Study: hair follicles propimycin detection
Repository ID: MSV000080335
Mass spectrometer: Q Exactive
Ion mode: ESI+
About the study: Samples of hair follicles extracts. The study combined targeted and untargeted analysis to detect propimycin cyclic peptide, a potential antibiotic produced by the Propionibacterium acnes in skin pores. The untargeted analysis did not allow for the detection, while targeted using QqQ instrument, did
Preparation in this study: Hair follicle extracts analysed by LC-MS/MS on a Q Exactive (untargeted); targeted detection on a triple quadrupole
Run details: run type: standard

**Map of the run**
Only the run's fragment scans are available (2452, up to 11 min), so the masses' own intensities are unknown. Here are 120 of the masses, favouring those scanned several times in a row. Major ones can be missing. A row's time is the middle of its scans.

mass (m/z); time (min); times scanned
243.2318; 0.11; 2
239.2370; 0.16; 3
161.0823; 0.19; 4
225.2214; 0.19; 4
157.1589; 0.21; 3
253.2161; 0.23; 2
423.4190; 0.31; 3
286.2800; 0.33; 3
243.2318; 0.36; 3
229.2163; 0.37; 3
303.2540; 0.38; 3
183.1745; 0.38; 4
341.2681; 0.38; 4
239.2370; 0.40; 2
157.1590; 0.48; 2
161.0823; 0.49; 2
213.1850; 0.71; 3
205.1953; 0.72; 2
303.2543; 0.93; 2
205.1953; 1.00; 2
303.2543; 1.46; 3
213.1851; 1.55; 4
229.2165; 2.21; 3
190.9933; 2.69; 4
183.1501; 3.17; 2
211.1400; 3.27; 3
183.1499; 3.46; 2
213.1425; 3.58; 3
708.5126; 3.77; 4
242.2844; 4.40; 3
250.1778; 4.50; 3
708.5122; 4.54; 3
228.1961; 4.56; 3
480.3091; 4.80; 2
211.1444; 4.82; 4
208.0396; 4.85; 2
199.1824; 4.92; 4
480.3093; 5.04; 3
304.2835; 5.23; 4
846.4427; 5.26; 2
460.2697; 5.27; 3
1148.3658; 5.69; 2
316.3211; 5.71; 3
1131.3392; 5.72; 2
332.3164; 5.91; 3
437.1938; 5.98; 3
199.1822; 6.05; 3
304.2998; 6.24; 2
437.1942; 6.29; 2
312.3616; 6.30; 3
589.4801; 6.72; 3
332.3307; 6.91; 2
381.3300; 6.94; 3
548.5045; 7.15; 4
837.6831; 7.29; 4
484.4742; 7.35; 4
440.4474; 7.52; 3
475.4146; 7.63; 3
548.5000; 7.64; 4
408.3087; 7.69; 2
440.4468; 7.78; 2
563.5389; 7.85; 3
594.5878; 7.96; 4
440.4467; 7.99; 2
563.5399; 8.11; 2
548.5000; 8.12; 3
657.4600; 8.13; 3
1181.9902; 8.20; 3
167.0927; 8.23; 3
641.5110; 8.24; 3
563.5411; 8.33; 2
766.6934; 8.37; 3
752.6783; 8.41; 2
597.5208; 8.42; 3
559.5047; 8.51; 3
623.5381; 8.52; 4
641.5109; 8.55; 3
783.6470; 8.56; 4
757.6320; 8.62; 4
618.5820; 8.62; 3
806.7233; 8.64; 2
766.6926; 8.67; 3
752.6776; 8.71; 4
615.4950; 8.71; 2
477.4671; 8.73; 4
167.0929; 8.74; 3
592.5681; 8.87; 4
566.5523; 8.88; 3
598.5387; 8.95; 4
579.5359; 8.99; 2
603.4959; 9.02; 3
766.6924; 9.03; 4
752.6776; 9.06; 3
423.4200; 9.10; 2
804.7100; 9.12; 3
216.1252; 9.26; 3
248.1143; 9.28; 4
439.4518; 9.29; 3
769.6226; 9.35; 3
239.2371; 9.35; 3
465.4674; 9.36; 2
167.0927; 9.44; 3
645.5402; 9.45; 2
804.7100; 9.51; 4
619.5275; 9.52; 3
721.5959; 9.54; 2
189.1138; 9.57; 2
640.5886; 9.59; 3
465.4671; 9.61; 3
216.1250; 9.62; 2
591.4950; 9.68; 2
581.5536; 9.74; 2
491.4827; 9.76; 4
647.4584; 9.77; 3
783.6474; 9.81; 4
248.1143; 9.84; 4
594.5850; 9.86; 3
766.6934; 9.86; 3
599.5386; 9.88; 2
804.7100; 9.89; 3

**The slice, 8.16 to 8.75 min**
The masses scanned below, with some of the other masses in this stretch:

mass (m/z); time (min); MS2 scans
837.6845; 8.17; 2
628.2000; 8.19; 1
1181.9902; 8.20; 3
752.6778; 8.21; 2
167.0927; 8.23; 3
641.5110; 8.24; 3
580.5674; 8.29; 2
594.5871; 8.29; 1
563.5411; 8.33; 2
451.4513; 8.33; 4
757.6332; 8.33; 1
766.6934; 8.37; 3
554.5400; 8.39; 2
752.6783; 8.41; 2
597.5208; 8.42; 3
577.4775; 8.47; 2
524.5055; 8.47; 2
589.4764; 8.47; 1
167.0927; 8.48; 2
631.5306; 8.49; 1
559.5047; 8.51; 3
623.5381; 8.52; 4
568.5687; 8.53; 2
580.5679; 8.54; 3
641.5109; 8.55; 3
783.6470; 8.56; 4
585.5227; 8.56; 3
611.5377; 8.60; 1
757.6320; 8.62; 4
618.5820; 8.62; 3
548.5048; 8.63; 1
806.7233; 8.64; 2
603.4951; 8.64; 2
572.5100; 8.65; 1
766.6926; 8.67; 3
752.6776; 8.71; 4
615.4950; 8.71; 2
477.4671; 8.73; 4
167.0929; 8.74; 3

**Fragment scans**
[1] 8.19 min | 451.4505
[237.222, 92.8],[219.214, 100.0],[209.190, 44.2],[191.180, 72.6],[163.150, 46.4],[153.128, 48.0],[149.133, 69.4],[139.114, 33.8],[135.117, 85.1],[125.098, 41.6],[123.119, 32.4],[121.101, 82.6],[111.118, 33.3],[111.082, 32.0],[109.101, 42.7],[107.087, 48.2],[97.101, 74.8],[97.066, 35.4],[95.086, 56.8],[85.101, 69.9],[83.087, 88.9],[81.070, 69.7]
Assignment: Tentative composition C30H59O2+. (p = 0.62).
Fragment ions:
  m/z 81.070 C6H9+
  m/z 83.087 C6H11+
  m/z 85.101 C6H13+
  m/z 95.086 C7H11+
  m/z 97.066 C6H9O+
  m/z 97.101 C7H13+
  m/z 109.101 C8H13+
  m/z 111.082 C7H11O+
  m/z 153.128 C10H17O+
  m/z 191.180 C14H23+
  m/z 209.190 C14H25O+
  m/z 237.222 C16H29O+

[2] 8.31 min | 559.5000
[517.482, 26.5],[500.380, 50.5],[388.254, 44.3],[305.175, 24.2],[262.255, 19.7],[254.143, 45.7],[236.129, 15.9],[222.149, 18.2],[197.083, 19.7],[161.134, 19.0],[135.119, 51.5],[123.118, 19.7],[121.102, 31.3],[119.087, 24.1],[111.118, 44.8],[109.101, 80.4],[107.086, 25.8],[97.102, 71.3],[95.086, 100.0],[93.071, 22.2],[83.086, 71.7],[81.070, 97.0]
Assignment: By mass alone: 109.101 C8H13+, 107.086 C8H11+, 95.086 C7H11+, 93.071 C7H9+, 81.070 C6H9+.

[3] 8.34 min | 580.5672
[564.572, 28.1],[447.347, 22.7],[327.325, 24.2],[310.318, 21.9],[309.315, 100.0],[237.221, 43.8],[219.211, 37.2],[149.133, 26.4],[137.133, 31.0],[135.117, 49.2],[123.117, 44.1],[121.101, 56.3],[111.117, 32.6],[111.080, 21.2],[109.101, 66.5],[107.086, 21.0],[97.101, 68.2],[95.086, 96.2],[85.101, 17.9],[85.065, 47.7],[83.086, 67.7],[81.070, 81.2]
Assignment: Formula only (level 4): C37H73NO3, [M+H]+.
Fragment ions:
  m/z 81.070 C6H9+
  m/z 83.086 C6H11+
  m/z 85.065 C5H9O+
  m/z 85.101 C6H13+
  m/z 95.086 C7H11+
  m/z 97.101 C7H13+
  m/z 107.086 C8H11+
  m/z 109.101 C8H13+
  m/z 111.080 C7H11O+
  m/z 111.117 C8H15+
  m/z 137.133 C10H17+
  m/z 219.211 C16H27+
  m/z 237.221 C16H29O+
  m/z 309.315 C21H41O+
  m/z 327.325 C21H43O2+

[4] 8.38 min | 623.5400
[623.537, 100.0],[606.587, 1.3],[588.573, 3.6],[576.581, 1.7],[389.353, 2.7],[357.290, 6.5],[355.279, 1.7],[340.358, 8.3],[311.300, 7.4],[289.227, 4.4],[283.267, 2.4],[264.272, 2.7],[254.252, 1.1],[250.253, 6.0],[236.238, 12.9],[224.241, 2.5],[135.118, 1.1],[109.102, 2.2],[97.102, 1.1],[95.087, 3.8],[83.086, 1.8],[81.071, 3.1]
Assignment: By mass alone: 97.102 C7H13+, 83.086 C6H11+.

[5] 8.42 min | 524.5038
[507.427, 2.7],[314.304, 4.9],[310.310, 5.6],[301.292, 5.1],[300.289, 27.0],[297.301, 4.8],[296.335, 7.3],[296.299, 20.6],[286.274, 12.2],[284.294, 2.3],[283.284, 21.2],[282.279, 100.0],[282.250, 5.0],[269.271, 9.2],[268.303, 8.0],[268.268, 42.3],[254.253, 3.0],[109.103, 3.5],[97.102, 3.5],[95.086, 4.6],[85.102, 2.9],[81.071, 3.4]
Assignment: Ion formula C33H66NO3+; adduct and structure open. This ion alone may not settle the call. (p = 0.91).
Fragment ions:
  m/z 95.086 C7H11+
  m/z 282.279 C18H36NO+
  m/z 286.274 C17H36NO2+
  m/z 300.289 C18H38NO2+
  m/z 310.310 C20H40NO+
  m/z 314.304 C19H40NO2+

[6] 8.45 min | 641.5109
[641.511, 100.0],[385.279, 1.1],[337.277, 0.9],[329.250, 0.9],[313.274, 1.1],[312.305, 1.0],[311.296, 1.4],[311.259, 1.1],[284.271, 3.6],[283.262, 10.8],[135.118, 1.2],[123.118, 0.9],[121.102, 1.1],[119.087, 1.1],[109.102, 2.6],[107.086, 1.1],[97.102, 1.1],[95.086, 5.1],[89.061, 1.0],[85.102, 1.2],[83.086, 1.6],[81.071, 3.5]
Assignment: Tentative composition C39H70NaO5+. This ion alone may not settle the call. (p = 0.55).
Fragment ions:
  m/z 81.071 C6H9+
  m/z 83.086 C6H11+
  m/z 85.102 C6H13+
  m/z 95.086 C7H11+
  m/z 97.102 C7H13+
  m/z 107.086 C8H11+
  m/z 283.262 C18H35O2+
  m/z 311.259 C19H35O3+
  m/z 311.296 C20H39O2+
  m/z 313.274 C19H37O3+
  m/z 641.511 C39H70NaO5+ (precursor)

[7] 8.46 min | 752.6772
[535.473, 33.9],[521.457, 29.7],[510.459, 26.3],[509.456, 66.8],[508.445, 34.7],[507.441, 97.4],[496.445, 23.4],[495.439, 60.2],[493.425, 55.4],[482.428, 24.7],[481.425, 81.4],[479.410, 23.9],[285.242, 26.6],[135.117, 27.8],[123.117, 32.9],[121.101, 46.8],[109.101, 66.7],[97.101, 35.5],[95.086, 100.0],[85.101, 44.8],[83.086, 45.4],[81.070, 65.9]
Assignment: triacylglycerol; TG 43:1; C46H86O6; [M+NH4]+.
Fragment ions:
  m/z 81.070 C6H9+
  m/z 83.086 C6H11+
  m/z 85.101 C6H13+
  m/z 95.086 C7H11+
  m/z 97.101 C7H13+
  m/z 109.101 C8H13+
  m/z 285.242 C17H33O3+
  m/z 479.410 C30H55O4+
  m/z 481.425 C30H57O4+
  m/z 493.425 C31H57O4+
  m/z 495.439 C31H59O4+
  m/z 507.441 C32H59O4+
  m/z 509.456 C32H61O4+
  m/z 521.457 C33H61O4+
  m/z 535.473 C34H63O4+

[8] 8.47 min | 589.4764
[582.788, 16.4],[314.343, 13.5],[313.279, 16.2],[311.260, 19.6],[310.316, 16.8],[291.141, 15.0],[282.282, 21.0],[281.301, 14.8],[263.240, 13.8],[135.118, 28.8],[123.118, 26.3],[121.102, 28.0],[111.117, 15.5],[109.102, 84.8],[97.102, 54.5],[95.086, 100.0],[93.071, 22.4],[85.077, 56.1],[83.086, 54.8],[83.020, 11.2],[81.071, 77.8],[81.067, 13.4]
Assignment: By mass alone: 111.117 C8H15+, 95.086 C7H11+, 93.071 C7H9+.

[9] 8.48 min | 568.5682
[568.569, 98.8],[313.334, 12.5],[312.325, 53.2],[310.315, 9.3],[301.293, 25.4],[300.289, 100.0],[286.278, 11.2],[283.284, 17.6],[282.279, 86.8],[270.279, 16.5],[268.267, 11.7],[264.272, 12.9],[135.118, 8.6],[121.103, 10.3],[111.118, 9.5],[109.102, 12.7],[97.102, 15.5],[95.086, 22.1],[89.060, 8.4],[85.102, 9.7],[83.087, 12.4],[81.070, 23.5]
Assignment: Ranked ion formulas (unconfirmed): C36H74NO3+, score 0.62. The first would be C36H73NO3 as [M+H]+. Under C36H74NO3+: fragment formulas: 312.325 C20H42NO+, 300.289 C18H38NO2+, 282.279 C18H36NO+, 270.279 C17H36NO+, 111.118 C8H15+, 97.102 C7H13+, 95.086 C7H11+, 85.102 C6H13+, 83.087 C6H11+, 81.070 C6H9+.

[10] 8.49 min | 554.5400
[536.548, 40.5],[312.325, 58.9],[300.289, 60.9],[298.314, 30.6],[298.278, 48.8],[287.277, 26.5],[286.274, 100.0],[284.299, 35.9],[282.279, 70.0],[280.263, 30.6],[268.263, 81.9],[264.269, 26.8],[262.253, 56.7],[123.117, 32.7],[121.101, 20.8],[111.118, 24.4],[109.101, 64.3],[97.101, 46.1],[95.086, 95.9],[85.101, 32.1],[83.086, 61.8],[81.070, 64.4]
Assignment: By mass alone: 109.101 C8H13+, 97.101 C7H13+, 95.086 C7H11+, 85.101 C6H13+, 83.086 C6H11+, 81.070 C6H9+.

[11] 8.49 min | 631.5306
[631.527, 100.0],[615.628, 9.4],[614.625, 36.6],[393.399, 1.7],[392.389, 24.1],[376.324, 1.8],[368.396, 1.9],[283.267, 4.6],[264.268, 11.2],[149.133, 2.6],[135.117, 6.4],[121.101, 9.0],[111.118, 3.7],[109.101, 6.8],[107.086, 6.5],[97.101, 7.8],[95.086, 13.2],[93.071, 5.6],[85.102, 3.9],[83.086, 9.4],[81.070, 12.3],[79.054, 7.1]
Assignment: Tentative composition C40H71O5+. (p = 0.53).
Fragment ions:
  m/z 79.054 C6H7+
  m/z 81.070 C6H9+
  m/z 83.086 C6H11+
  m/z 85.102 C6H13+
  m/z 93.071 C7H9+
  m/z 95.086 C7H11+
  m/z 97.101 C7H13+
  m/z 107.086 C8H11+
  m/z 109.101 C8H13+
  m/z 111.118 C8H15+
  m/z 631.527 C40H71O5+ (precursor)

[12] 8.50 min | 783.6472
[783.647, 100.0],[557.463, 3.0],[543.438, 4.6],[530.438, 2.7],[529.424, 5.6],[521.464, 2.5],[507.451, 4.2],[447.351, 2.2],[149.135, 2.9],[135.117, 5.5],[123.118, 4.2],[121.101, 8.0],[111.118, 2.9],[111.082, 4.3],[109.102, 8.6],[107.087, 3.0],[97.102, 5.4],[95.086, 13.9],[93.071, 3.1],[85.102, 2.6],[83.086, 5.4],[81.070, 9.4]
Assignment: Tentative composition C48H88NaO6+.
Fragment ions:
  m/z 81.070 C6H9+
  m/z 83.086 C6H11+
  m/z 85.102 C6H13+
  m/z 93.071 C7H9+
  m/z 95.086 C7H11+
  m/z 97.102 C7H13+
  m/z 111.118 C8H15+
  m/z 543.438 C33H60NaO4+
  m/z 783.647 C48H88NaO6+ (precursor)

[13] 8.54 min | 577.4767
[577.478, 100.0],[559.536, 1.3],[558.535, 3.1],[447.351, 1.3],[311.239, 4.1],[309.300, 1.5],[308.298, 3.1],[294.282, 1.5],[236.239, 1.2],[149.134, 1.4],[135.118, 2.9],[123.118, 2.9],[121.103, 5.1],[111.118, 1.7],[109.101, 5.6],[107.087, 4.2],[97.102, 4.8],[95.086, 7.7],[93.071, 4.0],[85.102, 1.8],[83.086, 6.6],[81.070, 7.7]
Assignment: By mass alone: 109.101 C8H13+, 95.086 C7H11+, 85.102 C6H13+, 81.070 C6H9+.

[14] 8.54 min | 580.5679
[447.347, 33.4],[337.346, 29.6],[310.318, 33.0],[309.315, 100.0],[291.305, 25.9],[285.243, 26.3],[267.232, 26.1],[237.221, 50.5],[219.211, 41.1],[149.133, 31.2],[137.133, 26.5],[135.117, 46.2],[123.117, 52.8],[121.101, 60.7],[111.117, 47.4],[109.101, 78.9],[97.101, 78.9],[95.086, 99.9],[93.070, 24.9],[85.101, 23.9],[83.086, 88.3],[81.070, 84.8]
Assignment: Ranked ion formulas (unconfirmed): C37H74NO3+, score 0.74. Under C37H74NO3+: assigned ions: 337.346 C23H45O+, 309.315 C21H41O+, 291.305 C21H39+, 285.243 C17H33O3+, 267.232 C17H31O2+, 237.221 C16H29O+, 219.211 C16H27+, 137.133 C10H17+, 111.117 C8H15+, 109.101 C8H13+, 97.101 C7H13+, 95.086 C7H11+, 93.070 C7H9+, 85.101 C6H13+, 83.086 C6H11+, 81.070 C6H9+.

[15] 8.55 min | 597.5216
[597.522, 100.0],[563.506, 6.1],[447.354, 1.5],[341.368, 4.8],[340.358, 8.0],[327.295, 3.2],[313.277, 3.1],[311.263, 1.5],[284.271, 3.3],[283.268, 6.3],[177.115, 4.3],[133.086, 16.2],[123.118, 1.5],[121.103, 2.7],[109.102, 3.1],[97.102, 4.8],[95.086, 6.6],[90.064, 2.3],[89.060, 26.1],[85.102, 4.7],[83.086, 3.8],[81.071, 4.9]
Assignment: By mass alone: 133.086 C6H13O3+, 95.086 C7H11+, 89.060 C4H9O2+.

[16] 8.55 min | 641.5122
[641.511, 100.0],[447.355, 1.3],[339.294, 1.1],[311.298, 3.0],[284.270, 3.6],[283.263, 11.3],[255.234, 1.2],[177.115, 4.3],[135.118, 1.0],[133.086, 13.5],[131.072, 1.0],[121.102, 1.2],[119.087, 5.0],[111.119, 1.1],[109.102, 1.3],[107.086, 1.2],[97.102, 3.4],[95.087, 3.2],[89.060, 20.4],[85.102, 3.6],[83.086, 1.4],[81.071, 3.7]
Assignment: Tentative composition C39H70NaO5+.
Fragment ions:
  m/z 81.071 C6H9+
  m/z 83.086 C6H11+
  m/z 85.102 C6H13+
  m/z 95.087 C7H11+
  m/z 97.102 C7H13+
  m/z 107.086 C8H11+
  m/z 109.102 C8H13+
  m/z 283.263 C18H35O2+
  m/z 641.511 C39H70NaO5+ (precursor)

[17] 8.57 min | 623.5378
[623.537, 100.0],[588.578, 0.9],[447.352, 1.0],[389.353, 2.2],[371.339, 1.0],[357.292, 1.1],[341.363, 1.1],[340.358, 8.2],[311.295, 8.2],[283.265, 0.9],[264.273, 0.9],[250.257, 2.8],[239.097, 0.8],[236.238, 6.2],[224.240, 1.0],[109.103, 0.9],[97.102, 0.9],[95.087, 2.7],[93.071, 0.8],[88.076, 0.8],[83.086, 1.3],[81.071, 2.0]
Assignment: By mass alone: 88.076 C4H10NO+, 83.086 C6H11+. Ranked ion formulas (unconfirmed): C37H71N2O5+, score 0.10.

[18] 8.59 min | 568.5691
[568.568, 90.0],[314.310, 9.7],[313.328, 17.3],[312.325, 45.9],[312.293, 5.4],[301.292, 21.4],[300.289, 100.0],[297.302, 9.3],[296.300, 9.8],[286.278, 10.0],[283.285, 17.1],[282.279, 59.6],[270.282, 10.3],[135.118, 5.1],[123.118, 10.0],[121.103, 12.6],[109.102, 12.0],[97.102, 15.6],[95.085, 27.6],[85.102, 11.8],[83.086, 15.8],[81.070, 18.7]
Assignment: By mass alone: 95.085 C7H11+, 83.086 C6H11+, 81.070 C6H9+. Ranked ion formulas (unconfirmed): C36H74NO3+, score 0.48.

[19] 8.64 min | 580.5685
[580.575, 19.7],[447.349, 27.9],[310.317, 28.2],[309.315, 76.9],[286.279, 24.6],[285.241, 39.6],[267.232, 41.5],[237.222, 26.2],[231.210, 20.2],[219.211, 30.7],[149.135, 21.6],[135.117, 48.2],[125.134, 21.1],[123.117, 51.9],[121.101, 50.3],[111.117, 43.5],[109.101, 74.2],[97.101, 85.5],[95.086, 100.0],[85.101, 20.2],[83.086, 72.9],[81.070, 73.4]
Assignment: By mass alone: 111.117 C8H15+, 109.101 C8H13+, 97.101 C7H13+, 95.086 C7H11+, 85.101 C6H13+, 83.086 C6H11+, 81.070 C6H9+. Ranked ion formulas (unconfirmed): C37H74NO3+, score 0.48.

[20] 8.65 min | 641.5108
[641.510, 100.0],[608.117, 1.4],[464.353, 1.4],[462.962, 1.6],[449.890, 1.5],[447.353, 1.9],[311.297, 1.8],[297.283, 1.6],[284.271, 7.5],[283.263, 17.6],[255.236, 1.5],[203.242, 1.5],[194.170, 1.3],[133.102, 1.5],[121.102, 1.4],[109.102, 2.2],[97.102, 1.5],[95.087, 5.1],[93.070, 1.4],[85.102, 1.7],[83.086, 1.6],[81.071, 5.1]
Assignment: Tentative composition C39H70NaO5+.
Fragment ions:
  m/z 81.071 C6H9+
  m/z 83.086 C6H11+
  m/z 85.102 C6H13+
  m/z 93.070 C7H9+
  m/z 95.087 C7H11+
  m/z 97.102 C7H13+
  m/z 109.102 C8H13+
  m/z 133.102 C10H13+
  m/z 283.263 C18H35O2+
  m/z 641.510 C39H70NaO5+ (precursor)

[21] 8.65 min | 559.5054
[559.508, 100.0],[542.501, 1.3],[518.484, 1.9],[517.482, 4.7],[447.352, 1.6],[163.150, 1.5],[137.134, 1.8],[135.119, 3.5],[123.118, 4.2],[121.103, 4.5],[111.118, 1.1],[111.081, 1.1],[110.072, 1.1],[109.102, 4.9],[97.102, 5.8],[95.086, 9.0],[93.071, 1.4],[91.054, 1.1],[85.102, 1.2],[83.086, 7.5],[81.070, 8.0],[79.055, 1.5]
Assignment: By mass alone: 111.118 C8H15+, 111.081 C7H11O+, 95.086 C7H11+, 91.054 C7H7+, 85.102 C6H13+, 83.086 C6H11+, 81.070 C6H9+. Ranked ion formulas (unconfirmed): C32H67N2O5+, score 0.15.

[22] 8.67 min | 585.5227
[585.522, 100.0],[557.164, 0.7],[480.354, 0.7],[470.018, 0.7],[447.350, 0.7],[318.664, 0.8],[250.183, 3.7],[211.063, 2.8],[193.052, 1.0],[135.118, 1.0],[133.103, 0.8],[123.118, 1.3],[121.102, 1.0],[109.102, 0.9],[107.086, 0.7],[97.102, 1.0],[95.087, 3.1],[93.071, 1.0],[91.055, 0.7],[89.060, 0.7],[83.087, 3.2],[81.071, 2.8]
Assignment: By mass alone: 107.086 C8H11+, 89.060 C4H9O2+.

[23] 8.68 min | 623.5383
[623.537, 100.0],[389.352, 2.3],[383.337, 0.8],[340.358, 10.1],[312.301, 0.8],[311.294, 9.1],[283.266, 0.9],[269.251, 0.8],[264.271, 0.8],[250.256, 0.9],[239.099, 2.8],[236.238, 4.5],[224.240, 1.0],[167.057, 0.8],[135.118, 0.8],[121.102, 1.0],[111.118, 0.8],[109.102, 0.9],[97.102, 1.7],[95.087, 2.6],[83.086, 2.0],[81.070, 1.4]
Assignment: By mass alone: 111.118 C8H15+, 97.102 C7H13+, 83.086 C6H11+, 81.070 C6H9+.

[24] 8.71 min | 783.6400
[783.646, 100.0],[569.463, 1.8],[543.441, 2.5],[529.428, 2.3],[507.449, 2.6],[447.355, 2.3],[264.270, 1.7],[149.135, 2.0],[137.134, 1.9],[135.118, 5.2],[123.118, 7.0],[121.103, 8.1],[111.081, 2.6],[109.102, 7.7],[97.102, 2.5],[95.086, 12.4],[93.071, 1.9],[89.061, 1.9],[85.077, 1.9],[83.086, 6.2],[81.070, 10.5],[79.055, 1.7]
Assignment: By mass alone: 111.081 C7H11O+, 97.102 C7H13+, 95.086 C7H11+, 85.077 C4H9N2+, 81.070 C6H9+, 79.055 C6H7+.

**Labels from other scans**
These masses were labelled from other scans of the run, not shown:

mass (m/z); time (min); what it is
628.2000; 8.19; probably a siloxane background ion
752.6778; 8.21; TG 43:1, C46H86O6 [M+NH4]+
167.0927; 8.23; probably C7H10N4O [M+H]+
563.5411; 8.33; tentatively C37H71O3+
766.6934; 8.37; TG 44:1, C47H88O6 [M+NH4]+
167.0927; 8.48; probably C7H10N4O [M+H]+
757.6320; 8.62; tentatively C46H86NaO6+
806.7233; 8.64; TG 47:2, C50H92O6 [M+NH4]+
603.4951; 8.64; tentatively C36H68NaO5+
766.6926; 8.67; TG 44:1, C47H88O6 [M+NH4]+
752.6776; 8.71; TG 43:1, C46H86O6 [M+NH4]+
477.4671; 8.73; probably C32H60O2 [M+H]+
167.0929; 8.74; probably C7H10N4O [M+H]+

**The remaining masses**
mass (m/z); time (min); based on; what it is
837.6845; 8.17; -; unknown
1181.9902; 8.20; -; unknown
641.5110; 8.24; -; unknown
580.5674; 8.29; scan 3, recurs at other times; probably C37H73NO3 [M+H]+ (perhaps background, or a peak's tail)
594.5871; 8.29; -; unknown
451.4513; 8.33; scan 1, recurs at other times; tentatively C30H59O2+ (perhaps background, or a peak's tail)
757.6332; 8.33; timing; probably [M+Na]+ of the molecule that gives 752.6783 (TG 43:1)
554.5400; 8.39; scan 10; unknown
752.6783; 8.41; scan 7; TG 43:1, C46H86O6 [M+NH4]+
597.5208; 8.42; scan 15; unknown
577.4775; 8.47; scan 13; unknown
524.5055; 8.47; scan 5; probably C33H66NO3+
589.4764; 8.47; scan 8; unknown
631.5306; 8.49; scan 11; tentatively C40H71O5+
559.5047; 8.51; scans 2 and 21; unknown
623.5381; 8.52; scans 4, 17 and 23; unknown
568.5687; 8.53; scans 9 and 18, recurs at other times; unknown (perhaps background, or a peak's tail)
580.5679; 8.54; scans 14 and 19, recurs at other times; unknown (perhaps background, or a peak's tail)
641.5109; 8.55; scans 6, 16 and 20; tentatively C39H70NaO5+
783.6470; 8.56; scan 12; tentatively C48H88NaO6+
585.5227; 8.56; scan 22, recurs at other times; unknown (perhaps background, or a peak's tail)
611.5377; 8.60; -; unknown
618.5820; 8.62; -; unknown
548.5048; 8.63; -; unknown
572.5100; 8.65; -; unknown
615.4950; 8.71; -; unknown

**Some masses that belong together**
- At 8.41 min, 2 masses probably come from one molecule, TG 43:1 (C46H86O6): 752.6783 [M+NH4]+ and 757.6332 [M+Na]+.